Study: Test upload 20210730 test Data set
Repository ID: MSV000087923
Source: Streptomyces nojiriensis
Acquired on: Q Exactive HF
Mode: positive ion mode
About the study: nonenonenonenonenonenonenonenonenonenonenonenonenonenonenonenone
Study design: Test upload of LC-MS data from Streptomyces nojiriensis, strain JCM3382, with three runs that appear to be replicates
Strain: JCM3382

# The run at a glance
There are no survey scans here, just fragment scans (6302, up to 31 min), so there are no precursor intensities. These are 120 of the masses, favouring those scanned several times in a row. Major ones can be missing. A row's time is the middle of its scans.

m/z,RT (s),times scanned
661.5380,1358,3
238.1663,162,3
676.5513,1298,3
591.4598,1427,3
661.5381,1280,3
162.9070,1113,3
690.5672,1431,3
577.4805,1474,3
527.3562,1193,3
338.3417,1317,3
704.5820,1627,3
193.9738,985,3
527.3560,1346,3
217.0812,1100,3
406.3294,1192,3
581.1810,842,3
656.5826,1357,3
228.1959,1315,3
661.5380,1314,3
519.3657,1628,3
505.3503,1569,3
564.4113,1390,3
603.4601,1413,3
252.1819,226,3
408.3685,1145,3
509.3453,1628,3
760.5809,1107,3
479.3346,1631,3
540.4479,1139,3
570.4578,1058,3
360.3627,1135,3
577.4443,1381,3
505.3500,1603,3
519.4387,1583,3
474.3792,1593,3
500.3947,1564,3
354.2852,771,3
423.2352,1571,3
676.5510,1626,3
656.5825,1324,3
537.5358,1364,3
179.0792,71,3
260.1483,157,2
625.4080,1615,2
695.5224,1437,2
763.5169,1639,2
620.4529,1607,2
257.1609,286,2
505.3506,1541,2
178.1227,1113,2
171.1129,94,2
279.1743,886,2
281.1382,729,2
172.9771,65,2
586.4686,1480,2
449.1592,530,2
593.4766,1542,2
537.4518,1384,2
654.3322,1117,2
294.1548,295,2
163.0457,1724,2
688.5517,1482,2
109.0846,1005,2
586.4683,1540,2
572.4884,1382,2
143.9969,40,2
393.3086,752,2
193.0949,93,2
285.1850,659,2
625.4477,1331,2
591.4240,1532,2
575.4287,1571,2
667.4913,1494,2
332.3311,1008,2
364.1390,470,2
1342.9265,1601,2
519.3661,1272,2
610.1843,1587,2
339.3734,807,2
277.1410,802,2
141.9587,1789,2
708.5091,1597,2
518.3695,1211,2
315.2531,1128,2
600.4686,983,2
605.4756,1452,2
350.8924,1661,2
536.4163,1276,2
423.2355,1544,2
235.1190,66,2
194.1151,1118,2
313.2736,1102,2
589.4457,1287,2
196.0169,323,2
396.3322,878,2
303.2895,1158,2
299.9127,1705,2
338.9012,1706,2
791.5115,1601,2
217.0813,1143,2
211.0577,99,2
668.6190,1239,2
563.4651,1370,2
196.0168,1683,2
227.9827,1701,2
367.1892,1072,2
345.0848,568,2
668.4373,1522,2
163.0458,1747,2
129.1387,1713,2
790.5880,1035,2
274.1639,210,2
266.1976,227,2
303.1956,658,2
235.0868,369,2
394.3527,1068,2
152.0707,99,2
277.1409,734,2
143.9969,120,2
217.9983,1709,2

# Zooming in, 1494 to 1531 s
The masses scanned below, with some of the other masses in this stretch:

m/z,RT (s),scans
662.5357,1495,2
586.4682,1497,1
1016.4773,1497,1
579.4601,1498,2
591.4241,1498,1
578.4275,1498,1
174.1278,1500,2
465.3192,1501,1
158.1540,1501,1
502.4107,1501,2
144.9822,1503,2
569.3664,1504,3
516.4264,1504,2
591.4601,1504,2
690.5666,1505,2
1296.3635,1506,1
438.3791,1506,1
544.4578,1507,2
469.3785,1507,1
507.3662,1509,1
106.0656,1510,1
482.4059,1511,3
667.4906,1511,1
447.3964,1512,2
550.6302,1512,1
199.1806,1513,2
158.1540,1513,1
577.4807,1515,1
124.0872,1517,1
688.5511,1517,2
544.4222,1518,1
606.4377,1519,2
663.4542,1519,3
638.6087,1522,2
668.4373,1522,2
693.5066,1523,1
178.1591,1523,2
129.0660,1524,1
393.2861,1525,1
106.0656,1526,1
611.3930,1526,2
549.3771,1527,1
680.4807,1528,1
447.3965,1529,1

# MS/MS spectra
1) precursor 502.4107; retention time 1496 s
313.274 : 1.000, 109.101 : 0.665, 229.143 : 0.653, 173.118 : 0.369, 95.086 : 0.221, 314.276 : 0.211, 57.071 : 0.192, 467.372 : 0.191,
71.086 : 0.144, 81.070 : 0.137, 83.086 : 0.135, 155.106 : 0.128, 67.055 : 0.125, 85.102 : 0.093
Ion formula probably C28H56NO6+.
Peaks: 313.274 C19H37O3+; 229.143 C12H21O4+; 173.118 C9H17O3+; 155.106 C9H15O2+; 109.101 C8H13+; 95.086 C7H11+; 85.102 C6H13+; 83.086 C6H11+; 81.070 C6H9+; 71.086 C5H11+; 67.055 C5H7+; 57.071 C4H9+

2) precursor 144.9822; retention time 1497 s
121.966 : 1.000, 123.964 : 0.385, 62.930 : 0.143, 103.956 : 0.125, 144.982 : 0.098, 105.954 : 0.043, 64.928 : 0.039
Likely inorganic or metal-containing ion. Confidence 0.80.

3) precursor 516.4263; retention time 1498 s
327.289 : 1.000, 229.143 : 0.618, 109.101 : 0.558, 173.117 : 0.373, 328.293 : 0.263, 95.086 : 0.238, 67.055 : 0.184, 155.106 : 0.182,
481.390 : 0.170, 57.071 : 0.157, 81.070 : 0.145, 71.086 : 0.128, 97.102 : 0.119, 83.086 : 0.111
Ion formula probably C29H58NO6+.
Peaks: 481.390 C29H53O5+; 327.289 C20H39O3+; 229.143 C12H21O4+; 173.117 C9H17O3+; 155.106 C9H15O2+; 109.101 C8H13+; 97.102 C7H13+; 95.086 C7H11+; 83.086 C6H11+; 81.070 C6H9+; 71.086 C5H11+; 67.055 C5H7+; 57.071 C4H9+

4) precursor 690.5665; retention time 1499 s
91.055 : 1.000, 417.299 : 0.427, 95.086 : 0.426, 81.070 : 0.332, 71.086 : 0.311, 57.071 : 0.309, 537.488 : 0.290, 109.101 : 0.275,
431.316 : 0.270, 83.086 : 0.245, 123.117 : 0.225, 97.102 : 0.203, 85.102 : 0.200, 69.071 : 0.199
Likely formula C42H72O6 ([M+NH4]+, ion C42H76NO6+). Confidence 0.96.
Candidates for C42H72O6 [M+NH4]+, with the chance of each: CCCCCCCCCCCCCCCC(=O)OCC(COC(=O)Cc1ccccc1)OC(=O)CCCCCCCCCCCCCC (in silico): 10%; CCCCCCCCCCCCCCCC(=O)OC(COC(=O)CCCCCCCCCCCCCC)COC(=O)Cc1ccccc1 (in silico): 5%; none of these: 85%
Peaks: 537.488 C34H65O4+; 431.316 C27H43O4+; 123.117 C9H15+; 109.101 C8H13+; 97.102 C7H13+; 95.086 C7H11+; 91.055 C7H7+; 85.102 C6H13+; 83.086 C6H11+; 81.070 C6H9+; 71.086 C5H11+; 69.071 C5H9+; 57.071 C4H9+

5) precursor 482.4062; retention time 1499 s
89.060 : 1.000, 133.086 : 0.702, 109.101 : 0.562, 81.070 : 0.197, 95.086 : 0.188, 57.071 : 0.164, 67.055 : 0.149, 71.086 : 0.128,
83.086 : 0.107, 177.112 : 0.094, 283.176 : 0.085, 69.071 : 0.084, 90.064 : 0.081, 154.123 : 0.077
Likely formula C25H52O7 ([M+NH4]+, ion C25H56NO7+). This scan alone may not settle the call. Confidence 0.83.
Candidates for C25H52O7 [M+NH4]+, with the chance of each: CCCCCCCCCCCCCOCCOCCOCCOCCOCCOCCO: 17%; CCCCCCCCCCCC(C)OCCOCCOCCOCCOCCOCCO (in silico): 10%; CC(C)CCCCCCCCCCOCCOCCOCCOCCOCCOCCO: 3%; none of these: 70%
Peaks: 283.176 C12H27O7+; 154.123 C9H16NO+; 109.101 C8H13+; 95.086 C7H11+; 83.086 C6H11+; 81.070 C6H9+; 71.086 C5H11+; 69.071 C5H9+; 67.055 C5H7+; 57.071 C4H9+

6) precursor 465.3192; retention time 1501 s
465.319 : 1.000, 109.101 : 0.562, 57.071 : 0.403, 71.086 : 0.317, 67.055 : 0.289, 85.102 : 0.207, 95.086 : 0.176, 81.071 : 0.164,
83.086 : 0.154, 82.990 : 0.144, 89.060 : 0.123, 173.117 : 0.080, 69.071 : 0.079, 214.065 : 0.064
Ion formula probably C25H46NaO6+. Confidence 0.51.
Peaks: 465.319 C25H46NaO6+ precursor; 173.117 C9H17O3+; 109.101 C8H13+; 95.086 C7H11+; 85.102 C6H13+; 83.086 C6H11+; 81.071 C6H9+; 71.086 C5H11+; 69.071 C5H9+; 67.055 C5H7+; 57.071 C4H9+

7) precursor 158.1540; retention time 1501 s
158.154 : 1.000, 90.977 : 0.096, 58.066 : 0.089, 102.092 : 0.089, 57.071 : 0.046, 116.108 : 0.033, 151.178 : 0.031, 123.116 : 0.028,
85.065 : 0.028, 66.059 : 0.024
The ion is C9H20NO+. Confidence 1.00.
Peaks: 158.154 C9H20NO+ precursor; 123.116 C9H15+; 116.108 C6H14NO+; 102.092 C5H12NO+; 85.065 C5H9O+; 58.066 C3H8N+; 57.071 C4H9+

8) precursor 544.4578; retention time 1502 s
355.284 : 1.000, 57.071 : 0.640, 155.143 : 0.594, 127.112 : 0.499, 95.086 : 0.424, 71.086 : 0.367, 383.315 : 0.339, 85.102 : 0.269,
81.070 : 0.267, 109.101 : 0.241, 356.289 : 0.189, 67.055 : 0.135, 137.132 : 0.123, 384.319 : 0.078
Likely formula C31H58O6 ([M+NH4]+, ion C31H62NO6+). Confidence 0.99.
Peaks: 355.284 C21H39O4+; 155.143 C10H19O+; 137.132 C10H17+; 127.112 C8H15O+; 109.101 C8H13+; 95.086 C7H11+; 85.102 C6H13+; 81.070 C6H9+; 71.086 C5H11+; 67.055 C5H7+; 57.071 C4H9+

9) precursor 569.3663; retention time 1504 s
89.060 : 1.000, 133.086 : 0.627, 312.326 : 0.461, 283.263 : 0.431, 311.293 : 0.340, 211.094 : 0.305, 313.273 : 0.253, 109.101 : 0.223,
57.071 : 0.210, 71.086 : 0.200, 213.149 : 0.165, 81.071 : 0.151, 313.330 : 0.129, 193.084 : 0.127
Fragments with one fitting formula: 133.086 C6H13O3+, 109.101 C8H13+, 89.060 C4H9O2+. Often a marker: 133.086 (polyethylene glycol unit), 89.060 (polyethylene glycol unit); isomers are possible.

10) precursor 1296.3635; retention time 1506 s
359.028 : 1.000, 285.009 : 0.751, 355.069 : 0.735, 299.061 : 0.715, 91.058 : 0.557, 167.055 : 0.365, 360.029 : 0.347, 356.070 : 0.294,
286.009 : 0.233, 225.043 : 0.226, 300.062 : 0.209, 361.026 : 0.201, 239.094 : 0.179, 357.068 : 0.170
Likely siloxane background ion. Confidence 0.95.

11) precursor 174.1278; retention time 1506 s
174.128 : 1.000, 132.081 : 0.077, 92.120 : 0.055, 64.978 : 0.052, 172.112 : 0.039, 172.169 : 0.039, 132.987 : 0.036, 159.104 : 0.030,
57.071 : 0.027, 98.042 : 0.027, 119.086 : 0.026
Likely formula C12H15N ([M+H]+, ion C12H16N+).

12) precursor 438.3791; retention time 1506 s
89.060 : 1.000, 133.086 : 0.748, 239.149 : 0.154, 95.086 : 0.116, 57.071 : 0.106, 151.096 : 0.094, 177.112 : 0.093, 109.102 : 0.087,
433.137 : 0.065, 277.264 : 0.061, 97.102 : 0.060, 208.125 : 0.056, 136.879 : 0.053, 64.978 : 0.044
Likely formula C23H48O6 ([M+NH4]+, ion C23H52NO6+). Confidence 0.86.
Candidates for C23H48O6 [M+NH4]+, with the chance of each: 2-[2-[2-[2-(2-tridecoxyethoxy)ethoxy]ethoxy]ethoxy]ethanol, CCCCCCCCCCCCCOCCOCCOCCOCCOCCO: 13%; CCCCCCCCCCCC(C)OCCOCCOCCOCCOCCO (in silico): 8%; CCCCCCCC(CCCCC)OCCOCCOCCOCCOCCO: 3%; none of these: 76%
Peaks: 239.149 C10H23O6+; 151.096 C6H15O4+; 109.102 C8H13+; 97.102 C7H13+; 95.086 C7H11+; 57.071 C4H9+

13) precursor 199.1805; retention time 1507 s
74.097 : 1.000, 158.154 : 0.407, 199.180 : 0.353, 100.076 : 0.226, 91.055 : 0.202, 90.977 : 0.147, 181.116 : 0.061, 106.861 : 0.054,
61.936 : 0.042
The ion is C11H23N2O+. Confidence 0.99.
Peaks: 199.180 C11H23N2O+ precursor; 158.154 C9H20NO+; 100.076 C5H10NO+; 91.055 C7H7+; 74.097 C4H12N+

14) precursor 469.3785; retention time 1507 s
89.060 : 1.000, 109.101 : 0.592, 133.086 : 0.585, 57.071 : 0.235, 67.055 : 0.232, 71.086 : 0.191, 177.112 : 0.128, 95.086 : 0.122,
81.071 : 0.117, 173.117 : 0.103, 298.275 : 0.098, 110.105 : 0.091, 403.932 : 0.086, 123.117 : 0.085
The ion is C26H55NaO3P+. This ion alone may not settle the call.

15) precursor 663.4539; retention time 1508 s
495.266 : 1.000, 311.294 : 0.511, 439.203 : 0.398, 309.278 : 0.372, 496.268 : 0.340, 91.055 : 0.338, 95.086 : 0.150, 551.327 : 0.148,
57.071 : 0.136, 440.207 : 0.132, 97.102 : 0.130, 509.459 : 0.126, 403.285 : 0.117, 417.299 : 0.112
Likely formula C42H63O4P ([M+H]+, ion C42H64O4P+). Confidence 0.72.
Peaks: 495.266 C30H40O4P+; 439.203 C26H32O4P+; 97.102 C7H13+; 95.086 C7H11+; 91.055 C7H7+; 57.071 C4H9+

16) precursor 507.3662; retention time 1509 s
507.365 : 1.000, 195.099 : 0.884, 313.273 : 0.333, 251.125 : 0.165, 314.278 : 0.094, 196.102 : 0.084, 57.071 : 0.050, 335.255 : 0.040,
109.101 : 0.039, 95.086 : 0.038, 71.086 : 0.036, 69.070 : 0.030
Ion formula probably C28H52NaO6+.
Peaks: 507.365 C28H52NaO6+ precursor; 251.125 C12H20NaO4+; 195.099 C9H16NaO3+; 109.101 C8H13+; 95.086 C7H11+; 71.086 C5H11+; 57.071 C4H9+

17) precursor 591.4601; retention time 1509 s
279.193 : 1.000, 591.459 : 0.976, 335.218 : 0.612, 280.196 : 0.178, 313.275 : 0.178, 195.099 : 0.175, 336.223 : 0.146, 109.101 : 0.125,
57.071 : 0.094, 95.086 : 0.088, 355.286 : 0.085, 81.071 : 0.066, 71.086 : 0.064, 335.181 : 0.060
Likely formula C34H64O6 ([M+Na]+, ion C34H64NaO6+). Confidence 0.95.
Peaks: 591.459 C34H64NaO6+ precursor; 355.286 C21H39O4+; 313.275 C19H37O3+; 279.193 C15H28NaO3+; 195.099 C9H16NaO3+; 109.101 C8H13+; 95.086 C7H11+; 81.071 C6H9+; 71.086 C5H11+; 57.071 C4H9+

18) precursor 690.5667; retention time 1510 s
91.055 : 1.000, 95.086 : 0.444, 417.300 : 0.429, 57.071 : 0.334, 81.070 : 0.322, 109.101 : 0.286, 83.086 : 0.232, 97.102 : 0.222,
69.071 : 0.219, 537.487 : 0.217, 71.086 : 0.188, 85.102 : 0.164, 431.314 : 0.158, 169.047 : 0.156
Likely formula C42H72O6 ([M+NH4]+, ion C42H76NO6+). Confidence 0.95. Class: Glycerolipids.
Candidates for C42H72O6 [M+NH4]+, with the chance of each: CCCCCCCCCCCCCCCC(=O)OCC(COC(=O)Cc1ccccc1)OC(=O)CCCCCCCCCCCCCC (in silico): 10%; CCCCCCCCCCCCCCCC(=O)OC(COC(=O)CCCCCCCCCCCCCC)COC(=O)Cc1ccccc1 (in silico): 5%; none of these: 85%
Peaks: 417.300 C26H41O4+; 109.101 C8H13+; 97.102 C7H13+; 95.086 C7H11+; 91.055 C7H7+; 85.102 C6H13+; 83.086 C6H11+; 81.070 C6H9+; 71.086 C5H11+; 69.071 C5H9+; 57.071 C4H9+

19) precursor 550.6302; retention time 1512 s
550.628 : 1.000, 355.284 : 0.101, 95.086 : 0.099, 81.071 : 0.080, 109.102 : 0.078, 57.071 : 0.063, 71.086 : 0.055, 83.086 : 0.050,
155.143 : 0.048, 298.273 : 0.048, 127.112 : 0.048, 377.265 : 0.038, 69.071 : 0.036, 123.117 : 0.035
Fragments with one fitting formula: 155.143 C10H19O+, 127.112 C8H15O+, 123.117 C9H15+, 109.102 C8H13+, 95.086 C7H11+, 83.086 C6H11+.

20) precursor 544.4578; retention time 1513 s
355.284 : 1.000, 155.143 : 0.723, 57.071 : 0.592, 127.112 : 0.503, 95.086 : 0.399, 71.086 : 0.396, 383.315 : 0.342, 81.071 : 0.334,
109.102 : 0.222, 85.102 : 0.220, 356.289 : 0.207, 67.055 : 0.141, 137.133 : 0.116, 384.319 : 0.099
Likely formula C31H58O6 ([M+NH4]+, ion C31H62NO6+). Confidence 0.99.
Peaks: 355.284 C21H39O4+; 155.143 C10H19O+; 137.133 C10H17+; 127.112 C8H15O+; 109.102 C8H13+; 95.086 C7H11+; 85.102 C6H13+; 81.071 C6H9+; 71.086 C5H11+; 67.055 C5H7+; 57.071 C4H9+

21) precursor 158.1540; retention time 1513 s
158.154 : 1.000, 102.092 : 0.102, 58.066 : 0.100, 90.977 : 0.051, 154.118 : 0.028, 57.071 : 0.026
Likely formula C9H19NO ([M+H]+, ion C9H20NO+). Confidence 0.94.
Peaks: 158.154 C9H20NO+ precursor; 102.092 C5H12NO+; 58.066 C3H8N+

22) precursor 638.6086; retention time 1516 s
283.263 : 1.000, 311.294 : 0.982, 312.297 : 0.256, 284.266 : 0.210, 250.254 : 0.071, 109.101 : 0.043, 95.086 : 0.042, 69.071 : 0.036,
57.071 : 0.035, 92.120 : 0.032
Ion formula probably C40H80NO4+.

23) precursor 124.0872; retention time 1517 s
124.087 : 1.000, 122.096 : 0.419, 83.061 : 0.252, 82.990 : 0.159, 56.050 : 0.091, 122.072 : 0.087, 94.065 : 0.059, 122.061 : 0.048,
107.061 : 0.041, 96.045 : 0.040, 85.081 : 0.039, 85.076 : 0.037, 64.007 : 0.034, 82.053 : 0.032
The ion is C6H10N3+.

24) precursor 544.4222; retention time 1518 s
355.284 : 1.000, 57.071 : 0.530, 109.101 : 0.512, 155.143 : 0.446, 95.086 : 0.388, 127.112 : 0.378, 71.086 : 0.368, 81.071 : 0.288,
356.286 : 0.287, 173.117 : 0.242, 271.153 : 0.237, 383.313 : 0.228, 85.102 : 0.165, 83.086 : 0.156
Ion formula probably C30H58NO7+. This spectrum alone may not be enough to confirm it. Confidence 0.61.
Peaks: 173.117 C9H17O3+; 155.143 C10H19O+; 127.112 C8H15O+; 109.101 C8H13+; 95.086 C7H11+; 85.102 C6H13+; 83.086 C6H11+; 81.071 C6H9+; 71.086 C5H11+; 57.071 C4H9+

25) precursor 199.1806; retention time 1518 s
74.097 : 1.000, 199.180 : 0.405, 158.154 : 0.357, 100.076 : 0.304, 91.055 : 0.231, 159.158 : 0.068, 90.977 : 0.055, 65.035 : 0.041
The ion is C11H23N2O+. Confidence 0.99. Class: Organic carbonic acids and derivatives.
Peaks: 199.180 C11H23N2O+ precursor; 158.154 C9H20NO+; 100.076 C5H10NO+; 91.055 C7H7+; 74.097 C4H12N+

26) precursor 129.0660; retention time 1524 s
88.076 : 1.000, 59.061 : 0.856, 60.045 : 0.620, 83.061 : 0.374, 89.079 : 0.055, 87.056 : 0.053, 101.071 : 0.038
The ion is C5H9N2O2+. Confidence 0.99.
Peaks: 87.056 C3H7N2O+; 83.061 C4H7N2+; 60.045 C2H6NO+; 59.061 C2H7N2+

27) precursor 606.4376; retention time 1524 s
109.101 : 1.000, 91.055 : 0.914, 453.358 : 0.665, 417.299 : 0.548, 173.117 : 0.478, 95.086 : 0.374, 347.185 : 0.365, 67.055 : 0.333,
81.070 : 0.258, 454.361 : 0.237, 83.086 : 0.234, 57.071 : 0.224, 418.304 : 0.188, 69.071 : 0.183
Candidate ion formulas, none certain: C35H60NO7+, score 0.60. Assuming C35H60NO7+: peaks explained: 453.358 C27H49O5+, 347.185 C20H27O5+, 173.117 C9H17O3+, 109.101 C8H13+, 95.086 C7H11+, 91.055 C7H7+, 83.086 C6H11+, 81.070 C6H9+, 69.071 C5H9+, 67.055 C5H7+, 57.071 C4H9+.

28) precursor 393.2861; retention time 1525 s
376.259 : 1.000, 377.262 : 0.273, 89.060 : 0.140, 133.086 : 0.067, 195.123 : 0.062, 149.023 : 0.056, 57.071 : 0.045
Ion formula probably C21H37N4O3+. Confidence 0.64.
Candidates for C21H33N3O3 [M+NH4]+, with the chance of each: CC(C)(C)C(=O)Nc1cc(NC(=O)C(C)(C)C)cc(NC(=O)C(C)(C)C)c1: 25%; none of these: 75%
Peaks: 376.259 C21H34N3O3+; 149.023 C8H5O3+; 57.071 C4H9+

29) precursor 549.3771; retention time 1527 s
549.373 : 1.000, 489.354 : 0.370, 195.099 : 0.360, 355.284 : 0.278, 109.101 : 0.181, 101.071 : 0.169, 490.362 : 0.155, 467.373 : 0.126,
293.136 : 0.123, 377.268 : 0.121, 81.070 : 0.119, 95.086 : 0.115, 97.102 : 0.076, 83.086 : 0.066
Fragments with one fitting formula: 109.101 C8H13+, 101.071 C4H9N2O+, 97.102 C7H13+, 95.086 C7H11+, 83.086 C6H11+, 81.070 C6H9+.

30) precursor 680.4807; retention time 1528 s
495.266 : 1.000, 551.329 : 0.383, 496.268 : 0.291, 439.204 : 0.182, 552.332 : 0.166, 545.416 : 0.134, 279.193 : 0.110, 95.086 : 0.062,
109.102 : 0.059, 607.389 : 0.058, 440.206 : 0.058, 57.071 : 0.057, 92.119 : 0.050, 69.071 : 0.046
Tentatively Tris(2,4-di-tert-butylphenyl)phosphate, CC(C)(C)c1ccc(OP(=O)(Oc2ccc(C(C)(C)C)cc2C(C)(C)C)Oc2ccc(C(C)(C)C)cc2C(C)(C)C)c(C(C)(C)C)c1 or a related isomer (C42H63O4P, [M+NH4]+). Confidence 0.63.
Candidates for C42H63O4P [M+NH4]+, with the chance of each: Tris(2,4-di-tert-butylphenyl)phosphate, CC(C)(C)c1ccc(OP(=O)(Oc2ccc(C(C)(C)C)cc2C(C)(C)C)Oc2ccc(C(C)(C)C)cc2C(C)(C)C)c(C(C)(C)C)c1: 42%; tris(3,5-ditert-butylphenyl) phosphate, CC(C)(C)c1cc(OP(=O)(Oc2cc(C(C)(C)C)cc(C(C)(C)C)c2)Oc2cc(C(C)(C)C)cc(C(C)(C)C)c2)cc(C(C)(C)C)c1: 5%; none of these: 53%
Peaks: 551.329 C34H48O4P+; 545.416 C41H53+; 495.266 C30H40O4P+; 439.204 C26H32O4P+; 109.102 C8H13+; 95.086 C7H11+; 69.071 C5H9+; 57.071 C4H9+

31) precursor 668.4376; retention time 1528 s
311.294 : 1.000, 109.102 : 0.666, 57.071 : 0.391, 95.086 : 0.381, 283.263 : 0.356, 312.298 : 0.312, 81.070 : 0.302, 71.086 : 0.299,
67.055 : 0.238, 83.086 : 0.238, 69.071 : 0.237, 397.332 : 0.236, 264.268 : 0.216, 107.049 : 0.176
Fragments with one fitting formula: 109.102 C8H13+, 107.049 C7H7O+, 95.086 C7H11+, 83.086 C6H11+, 81.070 C6H9+.

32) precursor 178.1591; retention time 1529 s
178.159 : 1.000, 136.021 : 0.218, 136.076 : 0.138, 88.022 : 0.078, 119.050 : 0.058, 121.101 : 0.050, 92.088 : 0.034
Ion formula probably C12H20N+. This spectrum alone may not be enough to confirm it.

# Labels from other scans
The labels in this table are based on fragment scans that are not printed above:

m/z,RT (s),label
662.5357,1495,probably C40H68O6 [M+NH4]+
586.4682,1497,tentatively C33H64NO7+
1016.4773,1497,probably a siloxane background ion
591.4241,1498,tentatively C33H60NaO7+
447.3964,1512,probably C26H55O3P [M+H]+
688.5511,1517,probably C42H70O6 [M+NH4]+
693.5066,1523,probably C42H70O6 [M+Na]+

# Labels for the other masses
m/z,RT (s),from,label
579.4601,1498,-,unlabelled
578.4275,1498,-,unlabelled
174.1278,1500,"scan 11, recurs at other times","probably C12H15N [M+H]+ (perhaps background, or a peak's tail)"
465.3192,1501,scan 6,tentatively C25H46NaO6+
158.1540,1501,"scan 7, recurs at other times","C9H20NO+ (perhaps background, or a peak's tail)"
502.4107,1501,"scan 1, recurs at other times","tentatively C28H56NO6+ (perhaps background, or a peak's tail)"
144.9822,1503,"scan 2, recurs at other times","probably an inorganic or metal-containing ion (perhaps background, or a peak's tail)"
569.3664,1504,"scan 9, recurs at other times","unlabelled (perhaps background, or a peak's tail)"
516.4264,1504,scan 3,tentatively C29H58NO6+
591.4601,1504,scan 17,probably C34H64O6 [M+Na]+
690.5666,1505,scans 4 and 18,probably C42H72O6 [M+NH4]+
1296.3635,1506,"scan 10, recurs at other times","probably a siloxane background ion (perhaps background, or a peak's tail)"
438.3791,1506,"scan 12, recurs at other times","probably C23H48O6 [M+NH4]+ (perhaps background, or a peak's tail)"
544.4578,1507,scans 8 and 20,probably C31H58O6 [M+NH4]+
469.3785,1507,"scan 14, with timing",probably [M+Na]+ of the molecule that gives 447.3964 (C26H55O3P)
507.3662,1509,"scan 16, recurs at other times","tentatively C28H52NaO6+ (perhaps background, or a peak's tail)"
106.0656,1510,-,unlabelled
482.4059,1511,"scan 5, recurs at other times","probably C25H52O7 [M+NH4]+ (perhaps background, or a peak's tail)"
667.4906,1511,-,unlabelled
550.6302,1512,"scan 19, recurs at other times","unlabelled (perhaps background, or a peak's tail)"
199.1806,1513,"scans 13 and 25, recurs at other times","C11H23N2O+ (perhaps background, or a peak's tail)"
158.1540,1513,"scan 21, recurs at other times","probably C9H19NO [M+H]+ (perhaps background, or a peak's tail)"
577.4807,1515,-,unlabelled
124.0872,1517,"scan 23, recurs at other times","probably C6H10N3+ (perhaps background, or a peak's tail)"
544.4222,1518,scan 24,tentatively C30H58NO7+
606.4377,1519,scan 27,unlabelled
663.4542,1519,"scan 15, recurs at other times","probably C42H63O4P [M+H]+ (perhaps background, or a peak's tail)"
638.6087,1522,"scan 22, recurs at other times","tentatively C40H80NO4+ (perhaps background, or a peak's tail)"
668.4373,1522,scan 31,unlabelled
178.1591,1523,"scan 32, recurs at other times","tentatively C12H20N+ (perhaps background, or a peak's tail)"
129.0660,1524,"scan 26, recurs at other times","C5H9N2O2+ (perhaps background, or a peak's tail)"
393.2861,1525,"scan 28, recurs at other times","tentatively C21H37N4O3+ (perhaps background, or a peak's tail)"
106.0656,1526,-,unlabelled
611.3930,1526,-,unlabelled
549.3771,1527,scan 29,unlabelled
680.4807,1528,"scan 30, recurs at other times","tentatively Tris(2,4-di-tert-butylphenyl)phosphate or an isomer, C42H63O4P [M+NH4]+, usually a lab contaminant (perhaps background, or a peak's tail)"
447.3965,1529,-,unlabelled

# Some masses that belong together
- At 1512 s, 2 masses probably come from one molecule, C26H55O3P: 447.3964 [M+H]+ and 469.3785 [M+Na]+.